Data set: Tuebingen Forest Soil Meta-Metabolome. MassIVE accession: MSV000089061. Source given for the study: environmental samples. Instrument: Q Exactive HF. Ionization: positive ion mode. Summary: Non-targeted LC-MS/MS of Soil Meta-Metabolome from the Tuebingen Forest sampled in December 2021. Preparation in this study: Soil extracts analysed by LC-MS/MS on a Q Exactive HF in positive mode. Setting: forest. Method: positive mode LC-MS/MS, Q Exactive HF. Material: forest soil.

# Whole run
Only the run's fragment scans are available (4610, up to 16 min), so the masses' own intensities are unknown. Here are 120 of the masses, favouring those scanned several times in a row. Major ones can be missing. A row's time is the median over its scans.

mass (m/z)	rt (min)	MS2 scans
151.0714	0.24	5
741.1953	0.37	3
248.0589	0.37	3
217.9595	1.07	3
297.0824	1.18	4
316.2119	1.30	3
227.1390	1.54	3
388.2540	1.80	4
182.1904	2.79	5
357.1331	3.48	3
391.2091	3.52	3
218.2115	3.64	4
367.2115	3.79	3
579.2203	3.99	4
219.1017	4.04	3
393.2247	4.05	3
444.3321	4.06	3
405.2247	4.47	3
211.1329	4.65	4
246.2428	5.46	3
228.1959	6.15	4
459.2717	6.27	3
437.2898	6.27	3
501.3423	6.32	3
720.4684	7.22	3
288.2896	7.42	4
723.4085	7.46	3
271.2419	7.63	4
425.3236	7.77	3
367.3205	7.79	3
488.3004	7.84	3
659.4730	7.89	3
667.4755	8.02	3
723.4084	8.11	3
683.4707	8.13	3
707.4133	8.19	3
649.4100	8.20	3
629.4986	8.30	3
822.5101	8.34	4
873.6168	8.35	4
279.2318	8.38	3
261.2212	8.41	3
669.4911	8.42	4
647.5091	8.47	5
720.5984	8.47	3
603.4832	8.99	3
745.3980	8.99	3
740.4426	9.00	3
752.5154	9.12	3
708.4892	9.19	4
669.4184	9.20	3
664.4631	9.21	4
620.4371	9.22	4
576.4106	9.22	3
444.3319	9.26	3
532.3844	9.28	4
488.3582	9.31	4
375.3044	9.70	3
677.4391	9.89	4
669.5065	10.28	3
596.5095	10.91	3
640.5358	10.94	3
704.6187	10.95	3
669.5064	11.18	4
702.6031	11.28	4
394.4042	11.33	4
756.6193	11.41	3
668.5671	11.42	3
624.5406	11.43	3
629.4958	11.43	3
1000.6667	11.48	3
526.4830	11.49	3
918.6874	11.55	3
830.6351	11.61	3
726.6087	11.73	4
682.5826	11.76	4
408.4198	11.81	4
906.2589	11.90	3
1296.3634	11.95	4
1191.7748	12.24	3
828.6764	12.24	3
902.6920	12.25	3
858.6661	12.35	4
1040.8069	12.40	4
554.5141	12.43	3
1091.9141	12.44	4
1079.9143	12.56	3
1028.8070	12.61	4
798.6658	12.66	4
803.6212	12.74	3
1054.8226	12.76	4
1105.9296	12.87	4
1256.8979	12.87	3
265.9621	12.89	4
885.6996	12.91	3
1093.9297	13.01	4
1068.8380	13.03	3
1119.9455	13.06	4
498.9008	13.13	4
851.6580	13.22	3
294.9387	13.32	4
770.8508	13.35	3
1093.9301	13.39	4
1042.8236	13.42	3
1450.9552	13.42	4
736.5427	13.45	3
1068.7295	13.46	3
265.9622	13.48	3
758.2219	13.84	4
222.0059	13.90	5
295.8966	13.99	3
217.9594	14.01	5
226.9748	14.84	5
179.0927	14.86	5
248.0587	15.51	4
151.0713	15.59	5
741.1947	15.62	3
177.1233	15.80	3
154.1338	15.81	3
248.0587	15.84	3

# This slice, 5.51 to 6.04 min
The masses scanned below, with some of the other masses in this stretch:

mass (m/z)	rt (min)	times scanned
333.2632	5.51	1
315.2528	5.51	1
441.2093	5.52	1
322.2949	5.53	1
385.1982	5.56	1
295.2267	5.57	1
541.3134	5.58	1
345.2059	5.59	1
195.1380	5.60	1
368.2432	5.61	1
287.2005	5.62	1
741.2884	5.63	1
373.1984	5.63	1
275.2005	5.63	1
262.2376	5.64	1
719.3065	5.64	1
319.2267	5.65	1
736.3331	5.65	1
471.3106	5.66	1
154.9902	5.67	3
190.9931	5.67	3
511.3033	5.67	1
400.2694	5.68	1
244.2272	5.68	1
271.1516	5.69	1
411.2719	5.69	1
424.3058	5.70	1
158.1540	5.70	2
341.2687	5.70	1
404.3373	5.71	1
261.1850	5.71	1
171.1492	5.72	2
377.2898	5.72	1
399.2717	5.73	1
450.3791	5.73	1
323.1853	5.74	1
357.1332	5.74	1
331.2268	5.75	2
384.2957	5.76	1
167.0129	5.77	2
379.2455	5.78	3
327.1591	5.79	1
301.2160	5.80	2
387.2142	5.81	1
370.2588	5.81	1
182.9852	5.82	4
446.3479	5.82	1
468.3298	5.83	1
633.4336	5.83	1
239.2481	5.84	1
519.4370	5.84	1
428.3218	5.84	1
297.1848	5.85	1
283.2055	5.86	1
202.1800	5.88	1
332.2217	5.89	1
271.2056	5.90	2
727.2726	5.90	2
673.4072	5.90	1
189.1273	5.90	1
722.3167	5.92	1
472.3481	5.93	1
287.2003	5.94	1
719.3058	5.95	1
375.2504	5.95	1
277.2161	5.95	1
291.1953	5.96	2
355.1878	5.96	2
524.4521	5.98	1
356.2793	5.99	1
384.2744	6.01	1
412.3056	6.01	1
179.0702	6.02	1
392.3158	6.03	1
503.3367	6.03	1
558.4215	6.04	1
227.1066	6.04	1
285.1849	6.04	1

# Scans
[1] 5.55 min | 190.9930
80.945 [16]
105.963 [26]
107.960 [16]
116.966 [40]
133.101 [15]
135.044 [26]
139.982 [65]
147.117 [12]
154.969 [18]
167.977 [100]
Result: Likely inorganic or metal-containing ion. (p = 0.80)

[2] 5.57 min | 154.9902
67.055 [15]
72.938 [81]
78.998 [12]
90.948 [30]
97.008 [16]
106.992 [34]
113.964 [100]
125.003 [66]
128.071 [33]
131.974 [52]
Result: Likely iron adduct ion: FeC4H7N2O+. (p = 0.90)

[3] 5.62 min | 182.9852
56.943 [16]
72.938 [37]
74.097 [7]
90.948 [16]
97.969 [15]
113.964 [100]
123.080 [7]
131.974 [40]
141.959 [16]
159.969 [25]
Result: Likely inorganic or metal-containing ion. (p = 0.80)

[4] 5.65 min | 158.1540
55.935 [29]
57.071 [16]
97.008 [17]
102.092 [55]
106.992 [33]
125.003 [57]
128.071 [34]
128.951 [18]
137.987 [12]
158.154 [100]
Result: The ion is C9H20NO+.

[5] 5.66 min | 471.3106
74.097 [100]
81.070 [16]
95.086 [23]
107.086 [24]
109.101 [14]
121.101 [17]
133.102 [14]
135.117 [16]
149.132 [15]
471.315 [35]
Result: Tentative composition C29H43O5+. This spectrum alone may not be enough to confirm it. (p = 0.70).
Fragment ions:
  81.070 = C6H9+
  95.086 = C7H11+
  107.086 = C8H11+
  109.101 = C8H13+
  149.132 = C11H17+
  471.315 = C29H43O5+ (precursor)

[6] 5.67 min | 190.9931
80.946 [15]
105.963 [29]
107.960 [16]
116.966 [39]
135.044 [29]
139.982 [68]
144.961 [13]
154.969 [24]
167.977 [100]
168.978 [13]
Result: Likely inorganic or metal-containing ion. (p = 0.80)

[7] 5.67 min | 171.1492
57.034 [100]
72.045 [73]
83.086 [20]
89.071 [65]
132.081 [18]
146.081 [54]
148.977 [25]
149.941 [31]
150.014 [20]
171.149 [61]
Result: Ion C9H19N2O+, likely [M+H]+ of C9H18N2O; structure open. (p = 0.81).
Fragment ions:
  57.034 = C3H5O+
  72.045 = C3H6NO+ loss of C6H13N
  83.086 = C6H11+ loss of C3H8N2O
  89.071 = C3H9N2O+ loss of C6H10
  171.149 = C9H19N2O+ (precursor)

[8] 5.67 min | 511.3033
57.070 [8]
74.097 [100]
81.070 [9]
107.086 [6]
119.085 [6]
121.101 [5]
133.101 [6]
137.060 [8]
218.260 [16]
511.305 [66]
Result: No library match. No confident formula. Small ions: 137.060 C8H9O2+, 119.085 C9H11+, 107.086 C8H11+, 81.070 C6H9+.

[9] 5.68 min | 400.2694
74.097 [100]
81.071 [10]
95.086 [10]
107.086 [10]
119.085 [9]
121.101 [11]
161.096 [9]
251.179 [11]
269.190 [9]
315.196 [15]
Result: The ion is C21H38NO6+. (p = 0.99).
Fragment ions:
  81.071 = C6H9+
  95.086 = C7H11+
  107.086 = C8H11+
  119.085 = C9H11+
  161.096 = C11H13O+
  269.190 = C19H25O+
  315.196 = C20H27O3+

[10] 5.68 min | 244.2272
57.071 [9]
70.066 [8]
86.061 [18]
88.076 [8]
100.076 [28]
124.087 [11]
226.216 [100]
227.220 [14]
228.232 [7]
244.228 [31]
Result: Ion C14H30NO2+, likely [M+H]+ of C14H29NO2; structure open. (p = 0.90).
Fragment ions:
  57.071 = C4H9+
  70.066 = C4H8N+
  86.061 = C4H8NO+
  88.076 = C4H10NO+
  100.076 = C5H10NO+
  226.216 = C14H28NO+ loss of H2O
  244.228 = C14H30NO2+ (precursor)

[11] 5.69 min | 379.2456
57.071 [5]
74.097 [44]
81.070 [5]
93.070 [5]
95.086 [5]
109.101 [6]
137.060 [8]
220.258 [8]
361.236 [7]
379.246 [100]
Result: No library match. No confident formula. Mass differences fit H2O to 361.236. Small ions: 137.060 C8H9O2+, 109.101 C8H13+, 95.086 C7H11+, 93.070 C7H9+, 81.070 C6H9+.

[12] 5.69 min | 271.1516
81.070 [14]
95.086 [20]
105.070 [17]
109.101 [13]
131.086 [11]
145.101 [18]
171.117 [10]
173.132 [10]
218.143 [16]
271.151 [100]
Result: Ion C12H24NaO5+, likely [M+Na]+ of C12H24O5; structure open. Another ion of the same compound would help confirm this. (p = 0.77).
Fragment ions:
  81.070 = C6H9+
  95.086 = C7H11+
  105.070 = C8H9+
  109.101 = C8H13+
  131.086 = C10H11+
  271.151 = C12H24NaO5+ (precursor)

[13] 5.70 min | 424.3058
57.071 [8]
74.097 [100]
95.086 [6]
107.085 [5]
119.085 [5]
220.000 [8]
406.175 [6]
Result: The ion is C24H42NO5+. (p = 0.99).
Fragment ions:
  57.071 = C4H9+
  95.086 = C7H11+
  107.085 = C8H11+
  119.085 = C9H11+

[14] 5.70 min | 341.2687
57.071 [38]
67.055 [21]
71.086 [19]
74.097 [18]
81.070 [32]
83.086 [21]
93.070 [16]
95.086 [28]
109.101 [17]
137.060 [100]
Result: The ion is C20H37O4+. (p = 1.00).
Fragment ions:
  57.071 = C4H9+
  67.055 = C5H7+
  71.086 = C5H11+
  81.070 = C6H9+
  83.086 = C6H11+
  93.070 = C7H9+
  95.086 = C7H11+
  109.101 = C8H13+
  137.060 = C8H9O2+

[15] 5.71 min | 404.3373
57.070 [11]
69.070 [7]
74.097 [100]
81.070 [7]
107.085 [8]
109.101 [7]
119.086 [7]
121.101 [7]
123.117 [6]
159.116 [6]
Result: Tentative composition C22H46NO5+. (p = 0.73).
Fragment ions:
  57.070 = C4H9+
  69.070 = C5H9+
  74.097 = C4H12N+
  81.070 = C6H9+
  107.085 = C8H11+
  109.101 = C8H13+
  119.086 = C9H11+

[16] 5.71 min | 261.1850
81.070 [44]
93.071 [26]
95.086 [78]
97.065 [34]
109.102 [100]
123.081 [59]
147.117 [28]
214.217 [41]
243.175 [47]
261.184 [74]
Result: The ion is C17H25O2+. (p = 1.00).
Fragment ions:
  81.070 = C6H9+
  93.071 = C7H9+
  95.086 = C7H11+
  97.065 = C6H9O+
  109.102 = C8H13+
  123.081 = C8H11O+
  243.175 = C17H23O+ loss of H2O
  261.184 = C17H25O2+ (precursor)

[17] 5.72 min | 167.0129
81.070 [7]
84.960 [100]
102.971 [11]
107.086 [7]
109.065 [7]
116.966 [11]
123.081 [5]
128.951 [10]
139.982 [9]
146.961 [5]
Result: Likely inorganic or metal-containing ion. This scan alone may not settle the call. (p = 0.78)

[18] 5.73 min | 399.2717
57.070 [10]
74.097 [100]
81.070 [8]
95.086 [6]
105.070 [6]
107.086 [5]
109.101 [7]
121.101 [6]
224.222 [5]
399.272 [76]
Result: Tentative composition C20H40NaO6+. Another ion of the same compound would help confirm this. Some main peaks are unassigned, so the spectrum may be mixed.

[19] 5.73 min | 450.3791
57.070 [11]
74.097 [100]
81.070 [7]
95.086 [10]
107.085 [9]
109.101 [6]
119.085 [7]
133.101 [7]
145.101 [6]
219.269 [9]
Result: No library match. Formula candidates: C24H52NO6+, score 0.32. Small ions: 119.085 C9H11+, 109.101 C8H13+, 107.085 C8H11+, 95.086 C7H11+, 81.070 C6H9+.

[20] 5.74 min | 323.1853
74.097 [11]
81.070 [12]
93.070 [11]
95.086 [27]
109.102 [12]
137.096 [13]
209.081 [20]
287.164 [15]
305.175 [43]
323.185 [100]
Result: Ion C18H27O5+, likely [M+H]+ of C18H26O5; structure open. (p = 0.84).
Fragment ions:
  81.070 = C6H9+
  93.070 = C7H9+
  95.086 = C7H11+
  109.102 = C8H13+
  137.096 = C9H13O+
  209.081 = C11H13O4+
  287.164 = C18H23O3+ loss of 2 H2O
  305.175 = C18H25O4+ loss of H2O
  323.185 = C18H27O5+ (precursor)

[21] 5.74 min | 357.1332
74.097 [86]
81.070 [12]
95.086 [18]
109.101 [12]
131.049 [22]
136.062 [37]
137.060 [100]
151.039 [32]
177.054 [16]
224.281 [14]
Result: Ion C20H21O6+, likely [M+H]+ of C20H20O6; structure open. (p = 0.89).
Fragment ions:
  81.070 = C6H9+
  95.086 = C7H11+
  109.101 = C8H13+
  131.049 = C9H7O+
  137.060 = C8H9O2+
  151.039 = C8H7O3+
  177.054 = C10H9O3+
Ranked candidates:
  Nortrachelogenin, COc1cc(CC2COC(=O)C2(O)Cc2ccc(O)c(OC)c2)ccc1O as [M+H-H2O]+: 0.12
  Pluviatolide, COc1cc(CC2C(=O)OCC2Cc2ccc3c(c2)OCO3)ccc1O as [M+H]+: 0.05
  COc1cc(CC2COC3Oc4cc5c(cc4CC23)OCO5)ccc1O as [M+H]+: 0.04
  none of these: 0.79

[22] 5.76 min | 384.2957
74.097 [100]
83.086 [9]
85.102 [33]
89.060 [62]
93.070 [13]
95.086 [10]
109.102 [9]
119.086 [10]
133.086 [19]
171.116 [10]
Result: The ion is C18H42NO7+. (p = 0.96). Class: Organooxygen compounds. This scan alone may not settle the call.
Fragment ions:
  83.086 = C6H11+
  85.102 = C6H13+
  89.060 = C4H9O2+
  93.070 = C7H9+
  95.086 = C7H11+
  109.102 = C8H13+
  119.086 = C9H11+
  171.116 = C13H15+

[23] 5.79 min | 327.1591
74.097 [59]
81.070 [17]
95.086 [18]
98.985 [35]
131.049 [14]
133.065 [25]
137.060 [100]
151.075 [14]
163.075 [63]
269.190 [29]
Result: The ion is C20H23O4+. (p = 1.00).
Fragment ions:
  81.070 = C6H9+
  95.086 = C7H11+
  131.049 = C9H7O+
  133.065 = C9H9O+
  137.060 = C8H9O2+
  151.075 = C9H11O2+
  163.075 = C10H11O2+

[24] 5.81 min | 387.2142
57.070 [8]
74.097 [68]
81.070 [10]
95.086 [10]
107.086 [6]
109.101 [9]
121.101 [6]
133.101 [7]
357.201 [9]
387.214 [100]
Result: Tentative composition C21H32NaO5+. Another ion of the same compound would help confirm this.

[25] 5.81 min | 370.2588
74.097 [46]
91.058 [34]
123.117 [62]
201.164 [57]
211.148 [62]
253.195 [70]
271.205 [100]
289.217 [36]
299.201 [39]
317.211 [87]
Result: The ion is C20H36NO5+. (p = 0.99).
Fragment ions:
  201.164 = C15H21+
  253.195 = C19H25+
  271.205 = C19H27O+
  289.217 = C19H29O2+
  299.201 = C20H27O2+
  317.211 = C20H29O3+ loss of 2 H2O + NH3

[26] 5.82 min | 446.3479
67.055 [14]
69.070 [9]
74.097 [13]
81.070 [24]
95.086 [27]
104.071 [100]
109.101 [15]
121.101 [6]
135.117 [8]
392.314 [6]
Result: The ion is C24H48NO6+. (p = 0.97).
Fragment ions:
  67.055 = C5H7+
  69.070 = C5H9+
  74.097 = C4H12N+
  81.070 = C6H9+
  95.086 = C7H11+
  104.071 = C4H10NO2+
  109.101 = C8H13+

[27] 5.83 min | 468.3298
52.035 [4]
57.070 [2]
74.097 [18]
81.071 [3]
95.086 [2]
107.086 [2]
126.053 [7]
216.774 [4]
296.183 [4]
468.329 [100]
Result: The ion is C24H47NNaO6+. Another ion of the same compound would help confirm this. (p = 0.95).
Fragment ions:
  57.070 = C4H9+
  74.097 = C4H12N+
  81.071 = C6H9+
  95.086 = C7H11+
  107.086 = C8H11+
  126.053 = C4H9NNaO2+
  296.183 = C14H27NNaO4+
  468.329 = C24H47NNaO6+ (precursor)

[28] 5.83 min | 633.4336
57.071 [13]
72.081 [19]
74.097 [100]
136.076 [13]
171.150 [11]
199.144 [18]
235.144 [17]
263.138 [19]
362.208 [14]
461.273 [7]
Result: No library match. No confident formula. Small ions: 171.150 C9H19N2O+, 136.076 C8H10NO+.

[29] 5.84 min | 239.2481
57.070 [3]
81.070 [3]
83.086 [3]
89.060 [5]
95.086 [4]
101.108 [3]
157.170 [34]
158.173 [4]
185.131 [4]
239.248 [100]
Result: Tentative composition C15H31N2+. (p = 0.60).
Fragment ions:
  57.070 = C4H9+
  81.070 = C6H9+
  83.086 = C6H11+
  95.086 = C7H11+
  101.108 = C5H13N2+
  157.170 = C9H21N2+ loss of C6H10
  239.248 = C15H31N2+ (precursor)
Ranked candidates for C15H30N2 [M+H]+:
  Bis(4-amino-3-methylcyclohexyl)methane, CC1CC(CC2CCC(N)C(C)C2)CCC1N: 0.21
  none of these: 0.79

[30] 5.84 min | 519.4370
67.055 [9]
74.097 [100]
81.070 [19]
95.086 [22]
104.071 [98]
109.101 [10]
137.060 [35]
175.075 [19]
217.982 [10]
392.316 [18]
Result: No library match. No confident formula. Small ions: 137.060 C8H9O2+, 109.101 C8H13+, 104.071 C4H10NO2+, 95.086 C7H11+, 81.070 C6H9+, 67.055 C5H7+.

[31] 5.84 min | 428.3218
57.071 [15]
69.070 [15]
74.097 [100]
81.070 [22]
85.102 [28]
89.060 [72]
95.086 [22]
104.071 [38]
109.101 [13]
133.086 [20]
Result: The ion is C20H46NO8+. This scan alone may not settle the call. (p = 0.95).
Fragment ions:
  57.071 = C4H9+
  69.070 = C5H9+
  81.070 = C6H9+
  85.102 = C6H13+
  89.060 = C4H9O2+
  95.086 = C7H11+
  109.101 = C8H13+

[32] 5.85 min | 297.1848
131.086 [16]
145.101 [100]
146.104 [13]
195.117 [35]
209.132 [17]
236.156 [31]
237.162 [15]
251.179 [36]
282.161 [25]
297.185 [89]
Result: The ion is C20H25O2+. (p = 1.00). Class: Prenol lipids.
Fragment ions:
  131.086 = C10H11+
  195.117 = C15H15+
  209.132 = C16H17+ loss of C4H8O2
  236.156 = C18H20+•
  251.179 = C19H23+ loss of CH2O2
  282.161 = C19H22O2+•
  297.185 = C20H25O2+ (precursor)

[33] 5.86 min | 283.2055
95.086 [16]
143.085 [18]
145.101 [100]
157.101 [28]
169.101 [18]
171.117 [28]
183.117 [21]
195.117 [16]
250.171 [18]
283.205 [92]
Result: The ion is C20H27O+. (p = 1.00).
Fragment ions:
  95.086 = C7H11+
  143.085 = C11H11+
  157.101 = C12H13+
  169.101 = C13H13+
  171.117 = C13H15+
  183.117 = C14H15+
  195.117 = C15H15+ loss of C5H12O
  250.171 = C19H22+•
  283.205 = C20H27O+ (precursor)

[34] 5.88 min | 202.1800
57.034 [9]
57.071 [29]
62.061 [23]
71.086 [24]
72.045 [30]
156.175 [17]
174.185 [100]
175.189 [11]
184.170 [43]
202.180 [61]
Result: Ion C11H24NO2+, likely [M+H]+ of C11H23NO2; structure open. (p = 0.95).
Fragment ions:
  57.034 = C3H5O+
  57.071 = C4H9+
  62.061 = C2H8NO+
  71.086 = C5H11+
  72.045 = C3H6NO+
  156.175 = C10H22N+ loss of CH2O2
  174.185 = C10H24NO+ loss of CO
  184.170 = C11H22NO+ loss of H2O
  202.180 = C11H24NO2+ (precursor)
Ranked candidates for C11H23NO2 [M+H]+:
  CCCCCCCCN(C=O)CCO (in silico): 0.19
  none of these: 0.81

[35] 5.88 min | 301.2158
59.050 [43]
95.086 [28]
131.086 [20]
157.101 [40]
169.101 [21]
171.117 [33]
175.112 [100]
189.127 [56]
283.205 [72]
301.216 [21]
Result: The ion is C20H29O2+. (p = 1.00). Class: Prenol lipids.
Fragment ions:
  59.050 = C3H7O+
  95.086 = C7H11+
  131.086 = C10H11+
  157.101 = C12H13+
  169.101 = C13H13+
  171.117 = C13H15+
  175.112 = C12H15O+
  189.127 = C13H17O+
  283.205 = C20H27O+ loss of H2O
  301.216 = C20H29O2+ (precursor)

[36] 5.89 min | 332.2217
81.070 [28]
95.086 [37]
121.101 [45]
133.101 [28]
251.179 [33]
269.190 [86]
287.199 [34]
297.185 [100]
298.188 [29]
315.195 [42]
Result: The ion is C20H30NO3+. (p = 1.00).
Fragment ions:
  81.070 = C6H9+
  95.086 = C7H11+
  251.179 = C19H23+
  269.190 = C19H25O+ loss of CH5NO2
  297.185 = C20H25O2+ loss of H2O + NH3
  315.195 = C20H27O3+ loss of NH3

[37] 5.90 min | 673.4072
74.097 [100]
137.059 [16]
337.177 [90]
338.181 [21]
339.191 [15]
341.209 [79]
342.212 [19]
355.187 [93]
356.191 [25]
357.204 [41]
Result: Tentative composition C40H58NaO7+.

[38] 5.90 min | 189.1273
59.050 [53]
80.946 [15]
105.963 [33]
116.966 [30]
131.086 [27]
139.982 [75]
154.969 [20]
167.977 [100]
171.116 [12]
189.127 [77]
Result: Tentative composition C13H17O+. Some main peaks are unassigned, so the spectrum may be mixed.

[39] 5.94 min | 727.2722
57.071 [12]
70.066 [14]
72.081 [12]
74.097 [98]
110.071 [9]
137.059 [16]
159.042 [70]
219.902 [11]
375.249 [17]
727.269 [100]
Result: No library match. No confident formula. Small ions: 110.071 C5H8N3+, 72.081 C4H10N+.

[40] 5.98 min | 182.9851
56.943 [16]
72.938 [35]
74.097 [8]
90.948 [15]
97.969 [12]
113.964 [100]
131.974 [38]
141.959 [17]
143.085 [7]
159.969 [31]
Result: Likely inorganic or metal-containing ion. (p = 0.80)

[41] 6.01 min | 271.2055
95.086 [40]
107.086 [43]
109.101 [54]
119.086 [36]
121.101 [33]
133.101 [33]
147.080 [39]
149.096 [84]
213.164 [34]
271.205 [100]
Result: The ion is C19H27O+. (p = 1.00).
Fragment ions:
  95.086 = C7H11+
  107.086 = C8H11+
  109.101 = C8H13+
  119.086 = C9H11+
  147.080 = C10H11O+
  149.096 = C10H13O+
  213.164 = C16H21+ loss of C3H6O
  271.205 = C19H27O+ (precursor)

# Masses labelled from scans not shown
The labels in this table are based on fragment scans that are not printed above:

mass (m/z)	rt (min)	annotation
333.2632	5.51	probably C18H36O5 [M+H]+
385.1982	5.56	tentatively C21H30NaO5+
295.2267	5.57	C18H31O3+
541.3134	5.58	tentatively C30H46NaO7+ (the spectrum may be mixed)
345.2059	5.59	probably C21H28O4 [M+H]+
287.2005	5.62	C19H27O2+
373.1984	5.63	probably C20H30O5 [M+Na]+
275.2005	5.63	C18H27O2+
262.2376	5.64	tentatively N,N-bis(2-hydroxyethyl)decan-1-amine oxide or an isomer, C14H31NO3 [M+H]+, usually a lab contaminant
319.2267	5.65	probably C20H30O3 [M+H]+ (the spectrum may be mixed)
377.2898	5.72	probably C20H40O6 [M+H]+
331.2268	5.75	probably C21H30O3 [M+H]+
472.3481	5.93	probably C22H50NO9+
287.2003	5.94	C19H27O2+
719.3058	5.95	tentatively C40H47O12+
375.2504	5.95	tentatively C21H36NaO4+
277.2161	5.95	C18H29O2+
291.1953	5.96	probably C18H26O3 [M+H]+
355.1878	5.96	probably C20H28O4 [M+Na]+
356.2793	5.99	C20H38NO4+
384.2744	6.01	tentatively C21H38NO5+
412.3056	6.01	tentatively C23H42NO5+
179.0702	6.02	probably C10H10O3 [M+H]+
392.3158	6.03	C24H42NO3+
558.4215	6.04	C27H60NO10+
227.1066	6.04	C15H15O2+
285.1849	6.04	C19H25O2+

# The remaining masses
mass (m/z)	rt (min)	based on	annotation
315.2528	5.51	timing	probably [M+H-H2O]+ of the molecule that gives 333.2632 (C18H36O5)
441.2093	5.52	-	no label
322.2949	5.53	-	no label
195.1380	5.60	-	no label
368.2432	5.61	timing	probably [M+NH4]+ of the molecule that gives 373.1984 (C20H30O5)
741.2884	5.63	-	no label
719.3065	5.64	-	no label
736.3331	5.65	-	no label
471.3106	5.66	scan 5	tentatively C29H43O5+
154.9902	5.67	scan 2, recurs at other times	probably an iron adduct ion (perhaps background, or a peak's tail)
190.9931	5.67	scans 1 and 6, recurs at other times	probably an inorganic or metal-containing ion (perhaps background, or a peak's tail)
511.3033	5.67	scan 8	no label
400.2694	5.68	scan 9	C21H38NO6+
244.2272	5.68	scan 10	probably C14H29NO2 [M+H]+
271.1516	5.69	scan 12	probably C12H24O5 [M+Na]+
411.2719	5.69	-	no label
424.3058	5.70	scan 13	C24H42NO5+
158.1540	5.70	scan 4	probably C9H20NO+
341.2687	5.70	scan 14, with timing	probably [M+H-2H2O]+ of the molecule that gives 377.2898 (C20H40O6)
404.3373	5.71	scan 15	tentatively C22H46NO5+
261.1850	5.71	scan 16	C17H25O2+
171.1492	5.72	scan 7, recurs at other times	probably C9H18N2O [M+H]+ (perhaps background, or a peak's tail)
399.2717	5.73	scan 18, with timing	probably [M+Na]+ of the molecule that gives 377.2898 (C20H40O6)
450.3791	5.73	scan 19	no label
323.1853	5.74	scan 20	probably C18H26O5 [M+H]+
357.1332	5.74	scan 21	probably C20H20O6 [M+H]+
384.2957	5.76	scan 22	probably C18H42NO7+
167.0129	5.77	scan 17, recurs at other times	probably an inorganic or metal-containing ion (perhaps background, or a peak's tail)
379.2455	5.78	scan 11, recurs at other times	no label (perhaps background, or a peak's tail)
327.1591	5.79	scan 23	C20H23O4+
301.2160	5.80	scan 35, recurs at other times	C20H29O2+ (perhaps background, or a peak's tail)
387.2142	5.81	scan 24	tentatively C21H32NaO5+
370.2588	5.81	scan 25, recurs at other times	C20H36NO5+ (perhaps background, or a peak's tail)
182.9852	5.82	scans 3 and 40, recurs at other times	probably an inorganic or metal-containing ion (perhaps background, or a peak's tail)
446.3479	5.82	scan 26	C24H48NO6+
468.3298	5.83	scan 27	probably C24H47NNaO6+
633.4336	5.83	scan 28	no label
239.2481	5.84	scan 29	tentatively C15H31N2+
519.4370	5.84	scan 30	no label
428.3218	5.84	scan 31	probably C20H46NO8+
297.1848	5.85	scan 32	C20H25O2+
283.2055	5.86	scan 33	C20H27O+
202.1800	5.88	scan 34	probably C11H23NO2 [M+H]+
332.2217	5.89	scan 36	C20H30NO3+
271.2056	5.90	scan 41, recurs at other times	C19H27O+ (perhaps background, or a peak's tail)
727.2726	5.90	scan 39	no label
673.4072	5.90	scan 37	tentatively C40H58NaO7+
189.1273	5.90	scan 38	tentatively C13H17O+ (the spectrum may be mixed)
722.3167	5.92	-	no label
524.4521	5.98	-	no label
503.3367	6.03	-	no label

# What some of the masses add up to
- At 5.51 min, 2 masses probably come from one molecule, C18H36O5: 333.2632 [M+H]+ and 315.2528 [M+H-H2O]+.
- At 5.63 min, 2 masses probably come from one molecule, C20H30O5: 373.1984 [M+Na]+ and 368.2432 [M+NH4]+.
- At 5.72 min, 3 masses probably come from one molecule, C20H40O6: 377.2898 [M+H]+, 399.2717 [M+Na]+ and 341.2687 [M+H-2H2O]+.